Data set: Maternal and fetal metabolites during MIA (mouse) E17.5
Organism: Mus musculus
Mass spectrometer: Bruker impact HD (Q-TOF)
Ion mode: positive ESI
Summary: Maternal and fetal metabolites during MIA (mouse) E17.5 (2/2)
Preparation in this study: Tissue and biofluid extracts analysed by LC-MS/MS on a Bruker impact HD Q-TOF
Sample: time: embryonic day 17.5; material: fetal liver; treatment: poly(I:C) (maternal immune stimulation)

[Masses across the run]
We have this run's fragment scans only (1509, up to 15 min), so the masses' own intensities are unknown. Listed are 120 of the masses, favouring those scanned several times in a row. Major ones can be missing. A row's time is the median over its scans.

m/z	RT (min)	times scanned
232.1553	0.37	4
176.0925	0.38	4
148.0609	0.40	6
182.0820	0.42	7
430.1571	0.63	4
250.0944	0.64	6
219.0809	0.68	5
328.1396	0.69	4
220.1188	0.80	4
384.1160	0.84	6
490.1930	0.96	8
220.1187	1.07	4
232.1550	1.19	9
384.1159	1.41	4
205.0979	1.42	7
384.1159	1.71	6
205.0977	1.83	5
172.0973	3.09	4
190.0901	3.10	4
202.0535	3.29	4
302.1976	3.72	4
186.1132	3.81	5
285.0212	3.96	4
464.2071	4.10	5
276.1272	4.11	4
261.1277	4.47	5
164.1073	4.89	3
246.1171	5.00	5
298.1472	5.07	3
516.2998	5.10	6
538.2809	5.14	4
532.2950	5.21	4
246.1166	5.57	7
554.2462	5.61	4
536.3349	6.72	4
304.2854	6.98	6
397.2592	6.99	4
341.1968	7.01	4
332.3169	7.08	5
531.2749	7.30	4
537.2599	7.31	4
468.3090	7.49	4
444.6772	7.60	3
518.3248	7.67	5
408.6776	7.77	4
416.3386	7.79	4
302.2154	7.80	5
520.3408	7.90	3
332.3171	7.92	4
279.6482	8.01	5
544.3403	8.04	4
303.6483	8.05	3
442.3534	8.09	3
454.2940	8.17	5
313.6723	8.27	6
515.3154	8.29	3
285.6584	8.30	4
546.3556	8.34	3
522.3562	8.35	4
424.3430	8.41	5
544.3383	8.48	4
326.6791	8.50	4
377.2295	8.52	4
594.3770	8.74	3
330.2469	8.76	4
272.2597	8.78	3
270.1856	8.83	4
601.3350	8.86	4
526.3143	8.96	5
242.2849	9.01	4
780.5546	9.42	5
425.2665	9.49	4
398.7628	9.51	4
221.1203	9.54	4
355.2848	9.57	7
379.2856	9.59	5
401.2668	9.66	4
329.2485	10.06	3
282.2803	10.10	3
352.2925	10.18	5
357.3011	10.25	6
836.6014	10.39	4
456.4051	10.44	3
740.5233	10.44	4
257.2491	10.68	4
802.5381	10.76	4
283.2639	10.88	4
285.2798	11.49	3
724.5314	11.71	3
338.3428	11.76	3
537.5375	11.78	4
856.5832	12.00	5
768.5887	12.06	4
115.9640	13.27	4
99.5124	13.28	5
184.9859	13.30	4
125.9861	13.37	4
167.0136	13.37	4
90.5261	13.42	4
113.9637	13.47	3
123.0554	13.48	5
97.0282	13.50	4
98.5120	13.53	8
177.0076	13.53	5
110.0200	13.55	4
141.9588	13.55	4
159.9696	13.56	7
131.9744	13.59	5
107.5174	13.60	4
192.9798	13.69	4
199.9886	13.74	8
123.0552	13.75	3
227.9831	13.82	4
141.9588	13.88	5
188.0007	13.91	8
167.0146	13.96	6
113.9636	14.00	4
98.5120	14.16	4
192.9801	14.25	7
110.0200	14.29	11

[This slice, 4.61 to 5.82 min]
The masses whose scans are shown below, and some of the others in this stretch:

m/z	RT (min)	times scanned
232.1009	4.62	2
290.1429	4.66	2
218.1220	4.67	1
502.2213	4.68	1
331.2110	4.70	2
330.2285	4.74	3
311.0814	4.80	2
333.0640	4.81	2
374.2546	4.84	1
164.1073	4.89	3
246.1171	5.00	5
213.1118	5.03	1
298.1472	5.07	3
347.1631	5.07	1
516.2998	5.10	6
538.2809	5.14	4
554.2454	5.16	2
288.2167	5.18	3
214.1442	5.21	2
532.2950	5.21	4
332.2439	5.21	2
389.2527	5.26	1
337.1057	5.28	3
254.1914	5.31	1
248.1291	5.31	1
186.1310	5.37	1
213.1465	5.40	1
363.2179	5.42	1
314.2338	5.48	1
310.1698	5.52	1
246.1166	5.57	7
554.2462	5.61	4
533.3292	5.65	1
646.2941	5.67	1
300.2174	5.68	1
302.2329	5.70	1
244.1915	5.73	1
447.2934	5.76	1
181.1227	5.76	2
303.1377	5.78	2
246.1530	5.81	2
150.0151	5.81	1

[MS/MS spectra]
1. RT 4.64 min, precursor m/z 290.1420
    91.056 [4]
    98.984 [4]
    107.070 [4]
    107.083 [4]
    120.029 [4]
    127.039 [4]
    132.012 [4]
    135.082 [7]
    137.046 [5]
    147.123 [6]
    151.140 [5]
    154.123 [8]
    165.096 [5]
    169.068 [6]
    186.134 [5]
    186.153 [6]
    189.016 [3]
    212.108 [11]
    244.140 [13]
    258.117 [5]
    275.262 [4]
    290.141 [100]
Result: Losses from the precursor: CH4O to 258.117. By mass alone: 107.070 C4H11O3+.

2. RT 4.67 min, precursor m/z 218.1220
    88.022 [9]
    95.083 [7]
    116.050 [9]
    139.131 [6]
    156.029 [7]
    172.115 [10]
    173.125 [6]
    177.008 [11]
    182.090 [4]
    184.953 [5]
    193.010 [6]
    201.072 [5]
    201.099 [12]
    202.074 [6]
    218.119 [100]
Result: Best ion formula, uncertain: C10H20NO2S+. This scan alone may not settle the call.

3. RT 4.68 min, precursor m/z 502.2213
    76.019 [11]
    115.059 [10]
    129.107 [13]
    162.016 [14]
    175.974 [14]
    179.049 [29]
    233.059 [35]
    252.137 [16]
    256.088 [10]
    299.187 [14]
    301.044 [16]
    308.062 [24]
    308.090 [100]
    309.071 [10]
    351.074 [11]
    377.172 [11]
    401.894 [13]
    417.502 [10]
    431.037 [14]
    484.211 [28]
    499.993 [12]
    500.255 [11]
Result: Losses from the precursor: H2O to 484.211.

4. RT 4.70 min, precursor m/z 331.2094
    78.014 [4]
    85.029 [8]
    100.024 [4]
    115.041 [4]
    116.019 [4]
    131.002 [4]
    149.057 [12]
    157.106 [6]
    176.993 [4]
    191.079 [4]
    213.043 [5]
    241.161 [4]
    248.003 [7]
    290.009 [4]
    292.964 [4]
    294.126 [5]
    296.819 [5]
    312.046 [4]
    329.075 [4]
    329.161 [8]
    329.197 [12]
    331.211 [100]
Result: By mass alone: 85.029 C4H5O2+.

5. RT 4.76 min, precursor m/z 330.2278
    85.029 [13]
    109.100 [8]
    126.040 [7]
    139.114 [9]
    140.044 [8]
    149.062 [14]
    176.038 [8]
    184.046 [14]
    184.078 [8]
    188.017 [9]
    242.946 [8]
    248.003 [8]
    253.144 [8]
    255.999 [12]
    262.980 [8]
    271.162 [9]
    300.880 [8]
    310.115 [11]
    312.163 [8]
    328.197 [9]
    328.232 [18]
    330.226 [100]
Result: Best ion formula, uncertain: C17H32NO5+. This scan alone may not settle the call.

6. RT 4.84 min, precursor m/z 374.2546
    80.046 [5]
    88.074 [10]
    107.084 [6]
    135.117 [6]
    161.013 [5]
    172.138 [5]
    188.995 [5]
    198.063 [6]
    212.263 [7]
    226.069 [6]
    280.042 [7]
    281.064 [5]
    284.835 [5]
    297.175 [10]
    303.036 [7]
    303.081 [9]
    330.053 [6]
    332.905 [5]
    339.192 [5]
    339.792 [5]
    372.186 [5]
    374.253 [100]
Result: Best ion formula, uncertain: C19H36NO6+. This scan alone may not settle the call.

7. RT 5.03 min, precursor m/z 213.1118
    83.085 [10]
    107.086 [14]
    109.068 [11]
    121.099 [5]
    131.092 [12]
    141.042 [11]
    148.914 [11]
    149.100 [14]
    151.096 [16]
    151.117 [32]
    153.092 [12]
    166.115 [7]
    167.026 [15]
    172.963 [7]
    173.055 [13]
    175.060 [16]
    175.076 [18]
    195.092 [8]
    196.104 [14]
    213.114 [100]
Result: Best ion formula, uncertain: C11H17O4+. The call may need more than this one scan.

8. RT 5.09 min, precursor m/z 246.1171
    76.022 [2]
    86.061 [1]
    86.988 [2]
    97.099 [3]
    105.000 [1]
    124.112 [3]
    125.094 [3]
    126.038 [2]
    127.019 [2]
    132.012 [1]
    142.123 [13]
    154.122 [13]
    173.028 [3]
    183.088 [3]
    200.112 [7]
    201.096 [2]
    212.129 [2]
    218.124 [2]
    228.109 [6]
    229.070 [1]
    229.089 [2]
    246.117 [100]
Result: Ion formula C11H20NO3S+; adduct and structure open. Estimated probability 0.98. Class: Carboxylic acids and derivatives.
Assigned peaks:
  76.022: C2H6NS+
  86.061: C4H8NO+
  105.000: C3H5O2S+
  124.112: C8H14N+
  126.038: C6H8NS+
  132.012: C4H6NO2S+
  142.123: C8H16NO+
  154.122: C9H16NO+
  173.028: C7H9O3S+
  200.112: C10H18NOS+
  212.129: C11H18NO3+
  229.089: C11H17O3S+
  246.117: precursor

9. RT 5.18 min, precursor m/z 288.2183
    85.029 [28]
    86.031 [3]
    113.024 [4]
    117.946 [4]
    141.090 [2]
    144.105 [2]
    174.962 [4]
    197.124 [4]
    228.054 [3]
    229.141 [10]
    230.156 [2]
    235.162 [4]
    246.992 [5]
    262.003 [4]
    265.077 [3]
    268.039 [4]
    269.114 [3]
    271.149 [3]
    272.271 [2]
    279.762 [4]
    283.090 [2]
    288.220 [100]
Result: By mass alone: 85.029 C4H5O2+.

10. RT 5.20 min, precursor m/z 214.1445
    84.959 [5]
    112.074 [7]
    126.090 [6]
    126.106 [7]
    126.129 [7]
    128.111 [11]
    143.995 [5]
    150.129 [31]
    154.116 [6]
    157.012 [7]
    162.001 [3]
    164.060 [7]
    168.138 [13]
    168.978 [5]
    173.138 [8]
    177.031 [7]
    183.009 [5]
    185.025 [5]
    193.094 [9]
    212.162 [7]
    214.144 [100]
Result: Best ion formula, uncertain: C11H20NO3+.

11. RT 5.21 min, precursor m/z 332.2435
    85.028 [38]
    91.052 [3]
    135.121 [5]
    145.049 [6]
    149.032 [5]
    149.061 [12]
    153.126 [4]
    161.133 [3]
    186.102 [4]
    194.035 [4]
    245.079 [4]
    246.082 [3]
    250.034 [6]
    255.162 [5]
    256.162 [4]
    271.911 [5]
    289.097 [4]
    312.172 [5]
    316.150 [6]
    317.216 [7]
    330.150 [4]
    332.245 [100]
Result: Best ion formula, uncertain: C17H34NO5+. Estimated probability 0.56.
Assigned peaks:
  85.028: C4H5O2+
  145.049: C6H9O4+
  149.061: C9H9O2+
  161.133: C12H17+
  332.245: precursor

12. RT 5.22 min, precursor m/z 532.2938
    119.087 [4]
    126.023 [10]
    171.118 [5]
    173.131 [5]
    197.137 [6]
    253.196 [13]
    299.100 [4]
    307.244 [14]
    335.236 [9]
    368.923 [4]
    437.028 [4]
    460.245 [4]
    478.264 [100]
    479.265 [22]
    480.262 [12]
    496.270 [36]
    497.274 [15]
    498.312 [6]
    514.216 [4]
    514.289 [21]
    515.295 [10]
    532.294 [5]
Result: Tentatively CC(CC(O)C(=O)NCCS(=O)(=O)O)C1CCC2C3C(O)CC4CC(O)CCC4(C)C3CC(O)C12C or a related isomer (C26H45NO8S, [M+H]+). Estimated probability 0.50.
Possible structures for C26H45NO8S [M+H]+ (probability):
  0.16 CC(CC(O)C(=O)NCCS(=O)(=O)O)C1CCC2C3C(O)CC4CC(O)CCC4(C)C3CC(O)C12C
  0.03 CC(CC(O)C(=O)NCCS(=O)(=O)O)C1CC(O)C2C3C(O)CC4CC(O)CCC4(C)C3CCC12C
  0.81 other
Assigned peaks:
  126.023: C2H8NO3S+
  171.118: C13H15+
  173.131: C13H17+
  197.137: C12H21S+
  253.196: C19H25+
  335.236: C24H31O+
  478.264: C26H40NO5S+
  480.262: C22H42NO8S+
  496.270: C26H42NO6S+
  532.294: precursor

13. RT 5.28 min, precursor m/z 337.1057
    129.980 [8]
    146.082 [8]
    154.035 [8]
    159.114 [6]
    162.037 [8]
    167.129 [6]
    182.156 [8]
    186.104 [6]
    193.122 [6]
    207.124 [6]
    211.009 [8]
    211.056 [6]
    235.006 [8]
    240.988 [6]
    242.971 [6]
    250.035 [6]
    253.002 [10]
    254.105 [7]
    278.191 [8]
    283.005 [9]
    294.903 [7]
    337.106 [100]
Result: Best ion formula, uncertain: C18H18NaO5+. This scan alone may not settle the call.

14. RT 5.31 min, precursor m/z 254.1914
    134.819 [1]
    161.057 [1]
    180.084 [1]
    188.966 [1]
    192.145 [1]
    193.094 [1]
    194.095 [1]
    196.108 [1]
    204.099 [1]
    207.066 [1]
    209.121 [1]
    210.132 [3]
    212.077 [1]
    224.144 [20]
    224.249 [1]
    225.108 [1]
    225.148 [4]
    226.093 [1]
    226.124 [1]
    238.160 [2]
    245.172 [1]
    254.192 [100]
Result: Best ion formula, uncertain: C18H24N+. Estimated probability 0.79.
Assigned peaks:
  224.144: C16H18N+
  238.160: C17H20N+
  254.192: precursor

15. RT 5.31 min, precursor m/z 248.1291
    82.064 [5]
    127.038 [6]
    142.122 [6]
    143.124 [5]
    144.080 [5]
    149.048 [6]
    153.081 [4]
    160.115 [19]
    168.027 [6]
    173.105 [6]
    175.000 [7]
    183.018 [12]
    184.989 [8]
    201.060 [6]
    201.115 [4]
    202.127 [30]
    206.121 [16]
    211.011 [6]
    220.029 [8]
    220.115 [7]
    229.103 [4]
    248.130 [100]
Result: Best ion formula, uncertain: C14H18NO3+.

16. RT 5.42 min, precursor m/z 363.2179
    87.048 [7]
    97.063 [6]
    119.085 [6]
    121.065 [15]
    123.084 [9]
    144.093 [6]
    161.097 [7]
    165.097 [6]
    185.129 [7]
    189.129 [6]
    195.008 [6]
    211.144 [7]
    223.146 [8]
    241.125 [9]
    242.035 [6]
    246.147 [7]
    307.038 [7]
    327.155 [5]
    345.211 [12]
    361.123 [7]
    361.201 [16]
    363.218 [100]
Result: Likely formula C21H30O5 ([M+H]+, ion C21H31O5+).

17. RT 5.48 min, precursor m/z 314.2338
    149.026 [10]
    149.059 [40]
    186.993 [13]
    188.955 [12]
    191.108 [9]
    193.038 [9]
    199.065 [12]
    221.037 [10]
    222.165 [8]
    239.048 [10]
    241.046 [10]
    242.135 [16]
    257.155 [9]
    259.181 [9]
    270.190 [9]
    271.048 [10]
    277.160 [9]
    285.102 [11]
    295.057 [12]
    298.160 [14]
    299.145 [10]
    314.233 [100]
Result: Best ion formula, uncertain: C17H32NO4+. This scan alone may not settle the call.

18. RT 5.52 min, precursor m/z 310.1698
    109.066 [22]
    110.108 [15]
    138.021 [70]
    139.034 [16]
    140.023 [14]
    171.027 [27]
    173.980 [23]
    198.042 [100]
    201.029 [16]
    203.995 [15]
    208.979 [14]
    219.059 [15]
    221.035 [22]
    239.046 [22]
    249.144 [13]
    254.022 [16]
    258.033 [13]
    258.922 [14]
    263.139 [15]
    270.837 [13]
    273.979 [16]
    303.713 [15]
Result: By mass alone: 109.066 C7H9O+.

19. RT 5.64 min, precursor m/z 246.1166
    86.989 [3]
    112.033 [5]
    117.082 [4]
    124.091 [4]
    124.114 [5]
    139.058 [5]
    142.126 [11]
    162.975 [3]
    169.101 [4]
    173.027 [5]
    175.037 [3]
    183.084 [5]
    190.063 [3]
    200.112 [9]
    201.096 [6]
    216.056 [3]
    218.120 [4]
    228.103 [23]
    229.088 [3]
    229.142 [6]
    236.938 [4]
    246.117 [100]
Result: Likely formula C11H19NO3S ([M+H]+, ion C11H20NO3S+).

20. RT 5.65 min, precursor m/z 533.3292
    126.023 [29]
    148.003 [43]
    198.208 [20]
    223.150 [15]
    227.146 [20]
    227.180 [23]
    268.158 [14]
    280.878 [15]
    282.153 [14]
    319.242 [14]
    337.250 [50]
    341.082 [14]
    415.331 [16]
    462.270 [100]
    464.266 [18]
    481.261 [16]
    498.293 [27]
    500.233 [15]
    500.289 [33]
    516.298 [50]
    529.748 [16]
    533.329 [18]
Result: Tentatively Taurocholic acid, CC(CCC(=O)NCCS(=O)(=O)O)C1CCC2C3C(O)CC4CC(O)CCC4(C)C3CC(O)C12C or a related isomer (C26H45NO7S, [M+NH4]+). Estimated probability 0.56. Class: Steroids and steroid derivatives.
Possible structures for C26H45NO7S [M+NH4]+ (probability):
  0.10 Taurocholic acid, CC(CCC(=O)NCCS(=O)(=O)O)C1CCC2C3C(O)CC4CC(O)CCC4(C)C3CC(O)C12C
  0.07 CC(CCC(=O)NCCS(=O)(=O)O)C1CCC2C3(O)CCC4CC(O)CCC4(C)C3CC(O)C12C
  0.06 CC(CCC(=O)NCCS(=O)(=O)O)C1CCC2C3CC(O)C4CC(O)CCC4(C)C3CC(O)C12C
  0.04 taurohyocholic acid, CC(CCC(=O)NCCS(=O)(=O)O)C1CCC2C3C(O)C(O)C4CC(O)CCC4(C)C3CCC12C
  0.73 other
Assigned peaks:
  126.023: C2H8NO3S+
  227.146: C13H23OS+
  227.180: C17H23+
  268.158: C11H26NO4S+
  462.270: C26H40NO4S+
  464.266: C22H42NO7S+
  516.298: C26H46NO7S+
  533.329: precursor

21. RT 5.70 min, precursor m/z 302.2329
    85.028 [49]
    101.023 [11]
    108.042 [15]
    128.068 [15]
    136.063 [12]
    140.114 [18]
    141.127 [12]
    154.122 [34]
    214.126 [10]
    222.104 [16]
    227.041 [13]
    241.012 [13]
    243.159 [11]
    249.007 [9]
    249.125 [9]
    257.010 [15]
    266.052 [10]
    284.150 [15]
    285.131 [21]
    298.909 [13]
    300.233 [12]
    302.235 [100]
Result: Best ion formula, uncertain: C16H32NO4+.

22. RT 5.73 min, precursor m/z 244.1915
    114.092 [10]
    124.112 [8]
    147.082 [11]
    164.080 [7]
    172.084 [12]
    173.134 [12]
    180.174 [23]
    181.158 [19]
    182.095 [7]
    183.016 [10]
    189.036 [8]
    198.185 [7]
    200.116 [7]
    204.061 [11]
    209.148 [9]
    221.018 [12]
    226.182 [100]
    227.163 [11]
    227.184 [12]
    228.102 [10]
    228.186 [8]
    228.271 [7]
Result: Likely formula C13H25NO3 ([M+H]+, ion C13H26NO3+). Estimated probability 0.77.
Assigned peaks:
  114.092: C6H12NO+
  124.112: C8H14N+
  173.134: C13H17+
  180.174: C12H22N+
  181.158: C12H21O+
  198.185: C12H24NO+
  226.182: C13H24NO2+
  227.163: C13H23O3+

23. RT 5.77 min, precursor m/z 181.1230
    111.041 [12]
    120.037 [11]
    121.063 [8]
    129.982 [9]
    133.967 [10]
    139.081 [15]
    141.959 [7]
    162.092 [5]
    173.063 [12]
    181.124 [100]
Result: Ion formula C11H17O2+; adduct and structure open. This scan alone may not settle the call.

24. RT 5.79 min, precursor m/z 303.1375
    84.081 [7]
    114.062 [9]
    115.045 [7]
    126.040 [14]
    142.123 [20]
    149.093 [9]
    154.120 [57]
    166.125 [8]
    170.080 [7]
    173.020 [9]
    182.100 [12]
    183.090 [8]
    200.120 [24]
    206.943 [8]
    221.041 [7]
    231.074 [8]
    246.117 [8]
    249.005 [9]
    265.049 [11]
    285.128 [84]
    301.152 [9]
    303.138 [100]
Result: Losses from the precursor: H2O to 285.128. By mass alone: 84.081 C5H10N+.

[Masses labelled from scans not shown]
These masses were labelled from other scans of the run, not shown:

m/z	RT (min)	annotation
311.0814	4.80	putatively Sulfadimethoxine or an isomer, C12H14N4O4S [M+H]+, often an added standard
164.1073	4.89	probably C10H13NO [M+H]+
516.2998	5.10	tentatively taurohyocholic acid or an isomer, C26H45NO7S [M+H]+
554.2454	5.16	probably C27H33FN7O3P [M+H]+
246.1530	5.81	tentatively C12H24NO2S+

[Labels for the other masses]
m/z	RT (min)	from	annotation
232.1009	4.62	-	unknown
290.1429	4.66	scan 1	unknown
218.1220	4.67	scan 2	tentatively C10H20NO2S+
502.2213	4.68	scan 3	unknown
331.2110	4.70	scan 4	unknown
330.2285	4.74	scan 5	tentatively C17H32NO5+
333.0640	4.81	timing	probably [M+Na]+ of the molecule that gives 311.0814 (putatively Sulfadimethoxine or an isomer), often an added standard
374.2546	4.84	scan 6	tentatively C19H36NO6+
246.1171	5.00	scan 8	C11H20NO3S+
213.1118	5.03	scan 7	tentatively C11H17O4+
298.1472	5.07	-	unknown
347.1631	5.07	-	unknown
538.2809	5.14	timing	probably [M+Na]+ of the molecule that gives 516.2998 (tentatively taurohyocholic acid or an isomer)
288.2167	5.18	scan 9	unknown
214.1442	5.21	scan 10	tentatively C11H20NO3+
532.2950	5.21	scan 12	tentatively CC(CC(O)C(=O)NCCS(=O)(=O)O)C1CCC2C3C(O)CC4CC(O)CCC4(C)C3CC(O)C12C or an isomer, C26H45NO8S [M+H]+
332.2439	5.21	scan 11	tentatively C17H34NO5+
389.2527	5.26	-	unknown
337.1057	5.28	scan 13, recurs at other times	tentatively C18H18NaO5+ (perhaps background, or a peak's tail)
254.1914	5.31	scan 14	tentatively C18H24N+
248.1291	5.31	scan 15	tentatively C14H18NO3+
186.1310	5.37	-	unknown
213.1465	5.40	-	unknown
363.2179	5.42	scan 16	probably C21H30O5 [M+H]+
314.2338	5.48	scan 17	tentatively C17H32NO4+
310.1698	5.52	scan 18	unknown
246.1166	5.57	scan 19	probably C11H19NO3S [M+H]+
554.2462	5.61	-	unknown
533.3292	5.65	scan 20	tentatively Taurocholic acid or an isomer, C26H45NO7S [M+NH4]+
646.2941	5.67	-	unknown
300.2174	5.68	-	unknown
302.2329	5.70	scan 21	tentatively C16H32NO4+
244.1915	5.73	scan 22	probably C13H25NO3 [M+H]+
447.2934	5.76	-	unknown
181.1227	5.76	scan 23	probably C11H17O2+
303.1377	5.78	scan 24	unknown
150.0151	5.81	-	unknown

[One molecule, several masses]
- At 4.80 min, 2 masses probably come from one molecule, putatively Sulfadimethoxine or an isomer (C12H14N4O4S), often an added standard: 311.0814 [M+H]+ and 333.0640 [M+Na]+.
- At 5.10 min, 2 masses probably come from one molecule, tentatively taurohyocholic acid or an isomer (C26H45NO7S): 516.2998 [M+H]+ and 538.2809 [M+Na]+.